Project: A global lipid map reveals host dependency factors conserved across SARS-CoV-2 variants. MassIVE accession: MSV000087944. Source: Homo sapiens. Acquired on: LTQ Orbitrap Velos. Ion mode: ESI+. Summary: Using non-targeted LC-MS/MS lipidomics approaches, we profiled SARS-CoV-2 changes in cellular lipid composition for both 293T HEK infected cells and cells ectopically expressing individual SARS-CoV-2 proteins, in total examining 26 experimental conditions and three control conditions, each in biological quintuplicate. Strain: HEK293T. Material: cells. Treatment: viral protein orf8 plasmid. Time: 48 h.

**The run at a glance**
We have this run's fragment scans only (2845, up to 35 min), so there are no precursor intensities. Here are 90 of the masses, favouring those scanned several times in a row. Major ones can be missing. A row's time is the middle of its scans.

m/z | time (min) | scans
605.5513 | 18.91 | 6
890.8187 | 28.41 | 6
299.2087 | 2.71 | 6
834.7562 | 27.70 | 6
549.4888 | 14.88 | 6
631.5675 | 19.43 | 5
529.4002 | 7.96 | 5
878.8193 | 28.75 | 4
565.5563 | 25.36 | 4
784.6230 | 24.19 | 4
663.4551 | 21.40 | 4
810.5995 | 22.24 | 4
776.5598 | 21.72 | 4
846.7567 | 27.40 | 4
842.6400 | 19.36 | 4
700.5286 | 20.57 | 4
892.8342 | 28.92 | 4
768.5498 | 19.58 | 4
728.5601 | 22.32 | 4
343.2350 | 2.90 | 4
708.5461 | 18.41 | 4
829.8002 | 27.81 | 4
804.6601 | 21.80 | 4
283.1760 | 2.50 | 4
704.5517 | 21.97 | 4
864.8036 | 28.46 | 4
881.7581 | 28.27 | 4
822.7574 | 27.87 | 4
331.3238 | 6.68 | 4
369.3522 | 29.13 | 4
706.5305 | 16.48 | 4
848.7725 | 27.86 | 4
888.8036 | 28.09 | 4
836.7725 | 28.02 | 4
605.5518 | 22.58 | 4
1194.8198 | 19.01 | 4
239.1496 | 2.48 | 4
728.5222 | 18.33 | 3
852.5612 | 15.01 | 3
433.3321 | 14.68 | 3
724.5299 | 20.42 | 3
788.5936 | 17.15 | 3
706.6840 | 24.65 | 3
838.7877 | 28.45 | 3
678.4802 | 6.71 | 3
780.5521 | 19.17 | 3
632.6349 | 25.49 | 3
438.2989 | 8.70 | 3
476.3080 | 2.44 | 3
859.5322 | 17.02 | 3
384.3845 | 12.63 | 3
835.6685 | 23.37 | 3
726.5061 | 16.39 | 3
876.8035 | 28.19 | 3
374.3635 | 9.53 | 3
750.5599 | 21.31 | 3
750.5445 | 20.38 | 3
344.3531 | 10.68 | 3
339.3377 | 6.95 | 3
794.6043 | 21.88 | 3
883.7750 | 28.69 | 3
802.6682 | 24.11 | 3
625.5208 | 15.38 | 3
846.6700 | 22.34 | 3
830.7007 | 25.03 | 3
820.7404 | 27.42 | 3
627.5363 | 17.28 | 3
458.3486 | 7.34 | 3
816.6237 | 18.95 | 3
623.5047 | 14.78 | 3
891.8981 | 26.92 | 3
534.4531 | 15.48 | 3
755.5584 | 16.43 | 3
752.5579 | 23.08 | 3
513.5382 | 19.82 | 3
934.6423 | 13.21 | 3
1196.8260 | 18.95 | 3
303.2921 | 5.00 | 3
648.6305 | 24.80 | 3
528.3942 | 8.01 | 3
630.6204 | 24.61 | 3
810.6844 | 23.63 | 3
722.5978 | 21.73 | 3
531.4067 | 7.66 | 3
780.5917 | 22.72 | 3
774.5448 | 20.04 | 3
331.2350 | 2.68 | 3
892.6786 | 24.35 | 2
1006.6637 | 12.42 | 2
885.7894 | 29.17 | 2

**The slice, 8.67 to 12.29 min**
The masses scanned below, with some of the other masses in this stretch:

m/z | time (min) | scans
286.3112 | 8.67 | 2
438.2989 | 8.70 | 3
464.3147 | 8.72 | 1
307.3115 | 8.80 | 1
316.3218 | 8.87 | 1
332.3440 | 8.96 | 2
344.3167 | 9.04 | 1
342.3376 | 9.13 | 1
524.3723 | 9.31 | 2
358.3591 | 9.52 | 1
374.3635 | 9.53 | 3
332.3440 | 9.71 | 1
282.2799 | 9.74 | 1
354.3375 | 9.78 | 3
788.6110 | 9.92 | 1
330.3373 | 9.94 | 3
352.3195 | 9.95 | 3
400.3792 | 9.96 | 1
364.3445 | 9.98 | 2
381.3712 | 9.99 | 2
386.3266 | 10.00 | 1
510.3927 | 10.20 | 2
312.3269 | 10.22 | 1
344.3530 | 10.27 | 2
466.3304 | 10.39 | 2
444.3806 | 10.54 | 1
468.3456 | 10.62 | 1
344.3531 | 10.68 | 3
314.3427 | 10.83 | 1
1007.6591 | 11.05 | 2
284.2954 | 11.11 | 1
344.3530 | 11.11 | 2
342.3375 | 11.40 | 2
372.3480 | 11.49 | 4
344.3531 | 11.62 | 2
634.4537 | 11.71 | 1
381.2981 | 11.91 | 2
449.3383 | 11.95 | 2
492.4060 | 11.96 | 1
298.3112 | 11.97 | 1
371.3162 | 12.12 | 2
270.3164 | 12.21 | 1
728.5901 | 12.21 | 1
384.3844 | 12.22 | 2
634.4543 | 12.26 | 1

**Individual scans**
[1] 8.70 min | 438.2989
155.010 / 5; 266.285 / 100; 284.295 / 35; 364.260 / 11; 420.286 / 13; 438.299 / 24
C21H44NO6P, seen as [M+H]+: LPE O-16:1. Double-bond position and branching are not determined.
Peak assignments: 438.299: C21H45NO6P+ (precursor) | 284.295: C18H38NO+ | 266.285: C18H36N+ | 155.010: C3H8O5P+

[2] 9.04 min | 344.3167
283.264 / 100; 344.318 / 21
The ion is C20H42NO3+.
Peak assignments: 344.318: C20H42NO3+ (precursor) | 283.264: C18H35O2+

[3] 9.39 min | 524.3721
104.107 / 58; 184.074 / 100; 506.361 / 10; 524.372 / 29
Level 3: LPC 18:0 | C26H54NO7P | [M+H]+.
Peak assignments: 524.372: C26H55NO7P+ (precursor) | 506.361: C26H53NO6P+ | 184.074: C5H15NO4P+ | 104.107: C5H14NO+

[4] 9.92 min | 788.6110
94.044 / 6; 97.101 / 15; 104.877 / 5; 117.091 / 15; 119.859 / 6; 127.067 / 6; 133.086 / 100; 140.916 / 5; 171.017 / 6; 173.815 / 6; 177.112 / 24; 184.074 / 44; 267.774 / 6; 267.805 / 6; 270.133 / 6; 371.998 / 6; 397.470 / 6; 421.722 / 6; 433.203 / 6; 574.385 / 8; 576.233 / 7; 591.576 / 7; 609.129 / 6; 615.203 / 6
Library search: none. Formula: undetermined. By mass alone: 133.086 C6H13O3+, 117.091 C6H13O2+, 97.101 C7H13+. Possible markers: 133.086 (polyethylene glycol unit).

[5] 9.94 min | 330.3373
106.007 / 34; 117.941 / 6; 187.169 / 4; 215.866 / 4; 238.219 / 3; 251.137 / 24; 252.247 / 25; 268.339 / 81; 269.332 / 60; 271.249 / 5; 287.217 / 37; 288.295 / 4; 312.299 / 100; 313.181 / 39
Ion formula probably C20H44NO2+. Some main peaks are unassigned, so the spectrum may be mixed.

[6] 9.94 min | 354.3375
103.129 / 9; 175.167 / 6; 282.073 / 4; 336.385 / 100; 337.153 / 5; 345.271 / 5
Ion formula probably C22H44NO2+. A better scan would help confirm this. Some main peaks are unassigned, so the spectrum may be mixed.

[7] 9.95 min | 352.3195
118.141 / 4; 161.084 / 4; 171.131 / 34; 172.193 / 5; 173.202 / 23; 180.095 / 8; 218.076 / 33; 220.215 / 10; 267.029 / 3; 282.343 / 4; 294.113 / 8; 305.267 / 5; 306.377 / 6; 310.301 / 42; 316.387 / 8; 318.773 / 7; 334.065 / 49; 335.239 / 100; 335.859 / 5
Ion formula probably C20H43NNaO2+. Another ion of the same compound would help confirm this. Some main peaks are unassigned, so the spectrum may be mixed.

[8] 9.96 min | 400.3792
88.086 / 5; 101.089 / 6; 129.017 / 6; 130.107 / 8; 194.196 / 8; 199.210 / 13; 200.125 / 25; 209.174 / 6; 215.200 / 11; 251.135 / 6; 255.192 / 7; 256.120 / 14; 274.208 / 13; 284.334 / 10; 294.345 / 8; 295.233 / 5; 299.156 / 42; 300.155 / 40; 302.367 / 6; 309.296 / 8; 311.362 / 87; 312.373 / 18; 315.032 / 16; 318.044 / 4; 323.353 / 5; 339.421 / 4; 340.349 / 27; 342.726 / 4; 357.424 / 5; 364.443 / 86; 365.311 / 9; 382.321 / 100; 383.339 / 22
Ion formula probably C24H50NO3+. Some main peaks are unassigned, so the spectrum may be mixed.

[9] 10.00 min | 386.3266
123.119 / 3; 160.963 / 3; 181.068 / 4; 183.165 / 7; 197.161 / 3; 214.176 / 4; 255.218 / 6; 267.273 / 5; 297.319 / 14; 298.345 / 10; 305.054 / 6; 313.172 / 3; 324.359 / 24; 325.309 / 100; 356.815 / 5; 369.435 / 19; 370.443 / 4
Ion formula probably C22H44NO4+.

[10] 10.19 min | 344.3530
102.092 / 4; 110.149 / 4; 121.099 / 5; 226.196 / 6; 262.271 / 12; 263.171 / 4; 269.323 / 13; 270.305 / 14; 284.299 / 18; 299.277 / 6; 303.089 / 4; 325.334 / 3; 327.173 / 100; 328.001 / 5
Ion formula probably C21H46NO2+. A better scan would help confirm this. Some main peaks are unassigned, so the spectrum may be mixed.

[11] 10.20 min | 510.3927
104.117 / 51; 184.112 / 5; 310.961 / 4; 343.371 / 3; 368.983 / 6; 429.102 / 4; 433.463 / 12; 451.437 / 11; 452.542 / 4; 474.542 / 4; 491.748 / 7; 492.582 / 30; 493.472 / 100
Ion formula probably C26H57NO6P+. Some main peaks are unassigned, so the spectrum may be mixed.

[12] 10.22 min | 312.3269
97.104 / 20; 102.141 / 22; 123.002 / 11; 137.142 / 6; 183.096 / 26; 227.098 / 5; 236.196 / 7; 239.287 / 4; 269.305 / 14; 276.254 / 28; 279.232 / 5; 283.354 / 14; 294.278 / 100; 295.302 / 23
Ion formula probably C20H42NO+. Some main peaks are unassigned, so the spectrum may be mixed.

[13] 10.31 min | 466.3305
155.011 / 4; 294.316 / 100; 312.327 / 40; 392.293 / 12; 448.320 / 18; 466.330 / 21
Likely formula C23H48NO6P ([M+H]+, ion C23H49NO6P+).
Peak assignments: 466.330: C23H49NO6P+ (precursor) | 448.320: C23H47NO5P+ | 392.293: C20H43NO4P+ | 312.327: C20H42NO+ | 294.316: C20H40N+

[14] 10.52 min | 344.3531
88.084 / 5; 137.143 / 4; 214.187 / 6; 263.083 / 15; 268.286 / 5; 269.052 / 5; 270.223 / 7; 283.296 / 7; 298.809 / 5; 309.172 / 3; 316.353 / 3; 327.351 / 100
The ion is C21H46NO2+.

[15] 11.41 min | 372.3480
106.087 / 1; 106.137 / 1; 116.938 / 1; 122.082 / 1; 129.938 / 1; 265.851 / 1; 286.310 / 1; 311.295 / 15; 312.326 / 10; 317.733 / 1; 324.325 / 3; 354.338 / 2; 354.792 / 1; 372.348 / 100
Likely formula C22H45NO3 ([M+H]+, ion C22H46NO3+).
Peak assignments: 372.348: C22H46NO3+ (precursor) | 354.338: C22H44NO2+ | 312.326: C20H42NO+ | 311.295: C20H39O2+ | 286.310: C18H40NO+ | 122.082: C4H12NO3+ | 106.087: C4H12NO2+
Ranked candidates for C22H45NO3 [M+H]+: N,N-bis(2-hydroxyethyl)octadecanamide, CCCCCCCCCCCCCCCCCC(=O)N(CCO)CCO: 17% | 2-(2-hydroxyethylamino)ethyl octadecanoate, CCCCCCCCCCCCCCCCCC(=O)OCCNCCO: 7% | none of these: 76%

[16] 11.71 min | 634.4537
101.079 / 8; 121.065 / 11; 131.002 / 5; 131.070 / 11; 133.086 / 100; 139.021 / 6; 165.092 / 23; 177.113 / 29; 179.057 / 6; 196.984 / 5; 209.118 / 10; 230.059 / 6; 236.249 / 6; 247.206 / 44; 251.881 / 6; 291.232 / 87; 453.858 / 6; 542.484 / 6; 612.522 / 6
[M+NH4]+ of C33H60O10: Nonoxynol-9, CCCCCCCCCc1ccc(OCCOCCOCCOCCOCCOCCOCCOCCOCCO)cc1, or an isomer much like it.
Peak assignments: 291.232: C19H31O2+ | 247.206: C17H27O+ | 209.118: C12H17O3+ | 177.113: C8H17O4+ | 165.092: C10H13O2+ | 133.086: C6H13O3+ | 131.070: C6H11O3+ | 121.065: C8H9O+
Ranked candidates for C33H60O10 [M+NH4]+: Nonoxynol-9, CCCCCCCCCc1ccc(OCCOCCOCCOCCOCCOCCOCCOCCOCCO)cc1: 32% | CCC(C)CC(C)(CC)c1ccc(OCCOCCOCCOCCOCCOCCOCCOCCOCCO)cc1: 6% | CCC(C)CCC(CC)c1ccc(OCCOCCOCCOCCOCCOCCOCCOCCOCCO)cc1: 5% | CCCCCCC(C)(C)c1ccc(OCCOCCOCCOCCOCCOCCOCCOCCOCCO)cc1: 4% | none of these: 53%

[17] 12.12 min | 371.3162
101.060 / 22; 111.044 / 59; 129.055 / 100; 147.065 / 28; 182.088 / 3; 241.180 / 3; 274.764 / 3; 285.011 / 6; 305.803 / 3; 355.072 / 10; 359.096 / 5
Tentative: Di(2-ethylhexyl) adipate (C22H42O4, [M+H]+), CCCCC(CC)COC(=O)CCCCC(=O)OCC(CC)CCCC, or a close isomer.
Peak assignments: 241.180: C14H25O3+ | 147.065: C6H11O4+ | 129.055: C6H9O3+ | 111.044: C6H7O2+ | 101.060: C5H9O2+

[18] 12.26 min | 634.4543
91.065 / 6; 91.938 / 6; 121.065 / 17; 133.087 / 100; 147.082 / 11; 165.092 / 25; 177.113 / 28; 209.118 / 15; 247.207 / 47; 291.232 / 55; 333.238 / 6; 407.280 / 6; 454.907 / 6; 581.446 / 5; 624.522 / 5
[M+NH4]+ of C33H60O10: Nonoxynol-9, CCCCCCCCCc1ccc(OCCOCCOCCOCCOCCOCCOCCOCCOCCO)cc1, or an isomer much like it.
Peak assignments: 291.232: C19H31O2+ | 247.207: C17H27O+ | 209.118: C12H17O3+ | 177.113: C8H17O4+ | 165.092: C10H13O2+ | 147.082: C10H11O+ | 133.087: C6H13O3+ | 121.065: C8H9O+
Ranked candidates for C33H60O10 [M+NH4]+: Nonoxynol-9, CCCCCCCCCc1ccc(OCCOCCOCCOCCOCCOCCOCCOCCOCCO)cc1: 32% | CCC(C)CC(C)(CC)c1ccc(OCCOCCOCCOCCOCCOCCOCCOCCOCCO)cc1: 6% | CCC(C)CCC(CC)c1ccc(OCCOCCOCCOCCOCCOCCOCCOCCOCCO)cc1: 5% | CCCCCCC(C)(C)c1ccc(OCCOCCOCCOCCOCCOCCOCCOCCOCCO)cc1: 4% | none of these: 53%

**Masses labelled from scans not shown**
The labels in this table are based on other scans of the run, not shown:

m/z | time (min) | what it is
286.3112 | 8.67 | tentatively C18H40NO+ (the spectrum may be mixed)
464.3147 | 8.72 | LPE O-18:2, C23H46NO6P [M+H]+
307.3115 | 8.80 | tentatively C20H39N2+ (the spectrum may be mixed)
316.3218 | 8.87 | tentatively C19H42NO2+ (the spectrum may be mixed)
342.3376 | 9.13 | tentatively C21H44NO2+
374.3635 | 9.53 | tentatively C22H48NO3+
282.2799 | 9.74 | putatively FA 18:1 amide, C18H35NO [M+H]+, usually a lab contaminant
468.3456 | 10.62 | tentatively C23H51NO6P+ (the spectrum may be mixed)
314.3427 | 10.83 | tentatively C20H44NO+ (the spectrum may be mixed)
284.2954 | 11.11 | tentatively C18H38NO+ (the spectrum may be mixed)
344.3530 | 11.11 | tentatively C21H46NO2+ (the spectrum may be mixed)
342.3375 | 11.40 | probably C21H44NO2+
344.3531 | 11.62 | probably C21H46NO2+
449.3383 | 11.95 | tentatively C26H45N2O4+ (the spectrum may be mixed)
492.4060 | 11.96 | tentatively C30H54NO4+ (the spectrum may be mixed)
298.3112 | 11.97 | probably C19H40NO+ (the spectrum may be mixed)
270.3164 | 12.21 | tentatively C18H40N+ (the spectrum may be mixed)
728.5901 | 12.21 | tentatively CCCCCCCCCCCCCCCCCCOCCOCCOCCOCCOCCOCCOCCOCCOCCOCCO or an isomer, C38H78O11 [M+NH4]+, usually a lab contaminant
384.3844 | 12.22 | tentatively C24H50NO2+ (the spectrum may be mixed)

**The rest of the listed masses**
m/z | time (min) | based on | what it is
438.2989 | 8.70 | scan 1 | putatively LPE O-16:1, C21H44NO6P [M+H]+
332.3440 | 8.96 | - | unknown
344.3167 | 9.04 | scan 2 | C20H42NO3+
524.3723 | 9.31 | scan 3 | LPC 18:0, C26H54NO7P [M+H]+
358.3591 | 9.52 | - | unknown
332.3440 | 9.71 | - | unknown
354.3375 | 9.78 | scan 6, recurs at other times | tentatively C22H44NO2+ (the spectrum may be mixed) (perhaps background, or a peak's tail)
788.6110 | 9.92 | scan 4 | unknown
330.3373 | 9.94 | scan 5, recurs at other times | tentatively C20H44NO2+ (the spectrum may be mixed) (perhaps background, or a peak's tail)
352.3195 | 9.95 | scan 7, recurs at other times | tentatively C20H43NNaO2+ (the spectrum may be mixed) (perhaps background, or a peak's tail)
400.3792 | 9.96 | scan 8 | tentatively C24H50NO3+ (the spectrum may be mixed)
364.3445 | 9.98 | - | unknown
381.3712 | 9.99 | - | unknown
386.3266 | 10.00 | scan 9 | tentatively C22H44NO4+
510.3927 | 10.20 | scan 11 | tentatively C26H57NO6P+ (the spectrum may be mixed)
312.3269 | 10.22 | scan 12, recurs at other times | tentatively C20H42NO+ (the spectrum may be mixed) (perhaps background, or a peak's tail)
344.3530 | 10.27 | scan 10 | tentatively C21H46NO2+ (the spectrum may be mixed)
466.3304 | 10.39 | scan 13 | probably C23H48NO6P [M+H]+
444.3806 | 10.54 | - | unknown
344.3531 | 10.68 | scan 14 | C21H46NO2+
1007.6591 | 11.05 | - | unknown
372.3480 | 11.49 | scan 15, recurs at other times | probably C22H45NO3 [M+H]+ (perhaps background, or a peak's tail)
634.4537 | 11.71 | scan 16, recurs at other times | Nonoxynol-9 or an isomer, C33H60O10 [M+NH4]+, usually a lab contaminant (perhaps background, or a peak's tail)
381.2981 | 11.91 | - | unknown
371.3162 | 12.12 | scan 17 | tentatively Di(2-ethylhexyl) adipate or an isomer, C22H42O4 [M+H]+, usually a lab contaminant
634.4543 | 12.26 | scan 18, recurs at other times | Nonoxynol-9 or an isomer, C33H60O10 [M+NH4]+, usually a lab contaminant (perhaps background, or a peak's tail)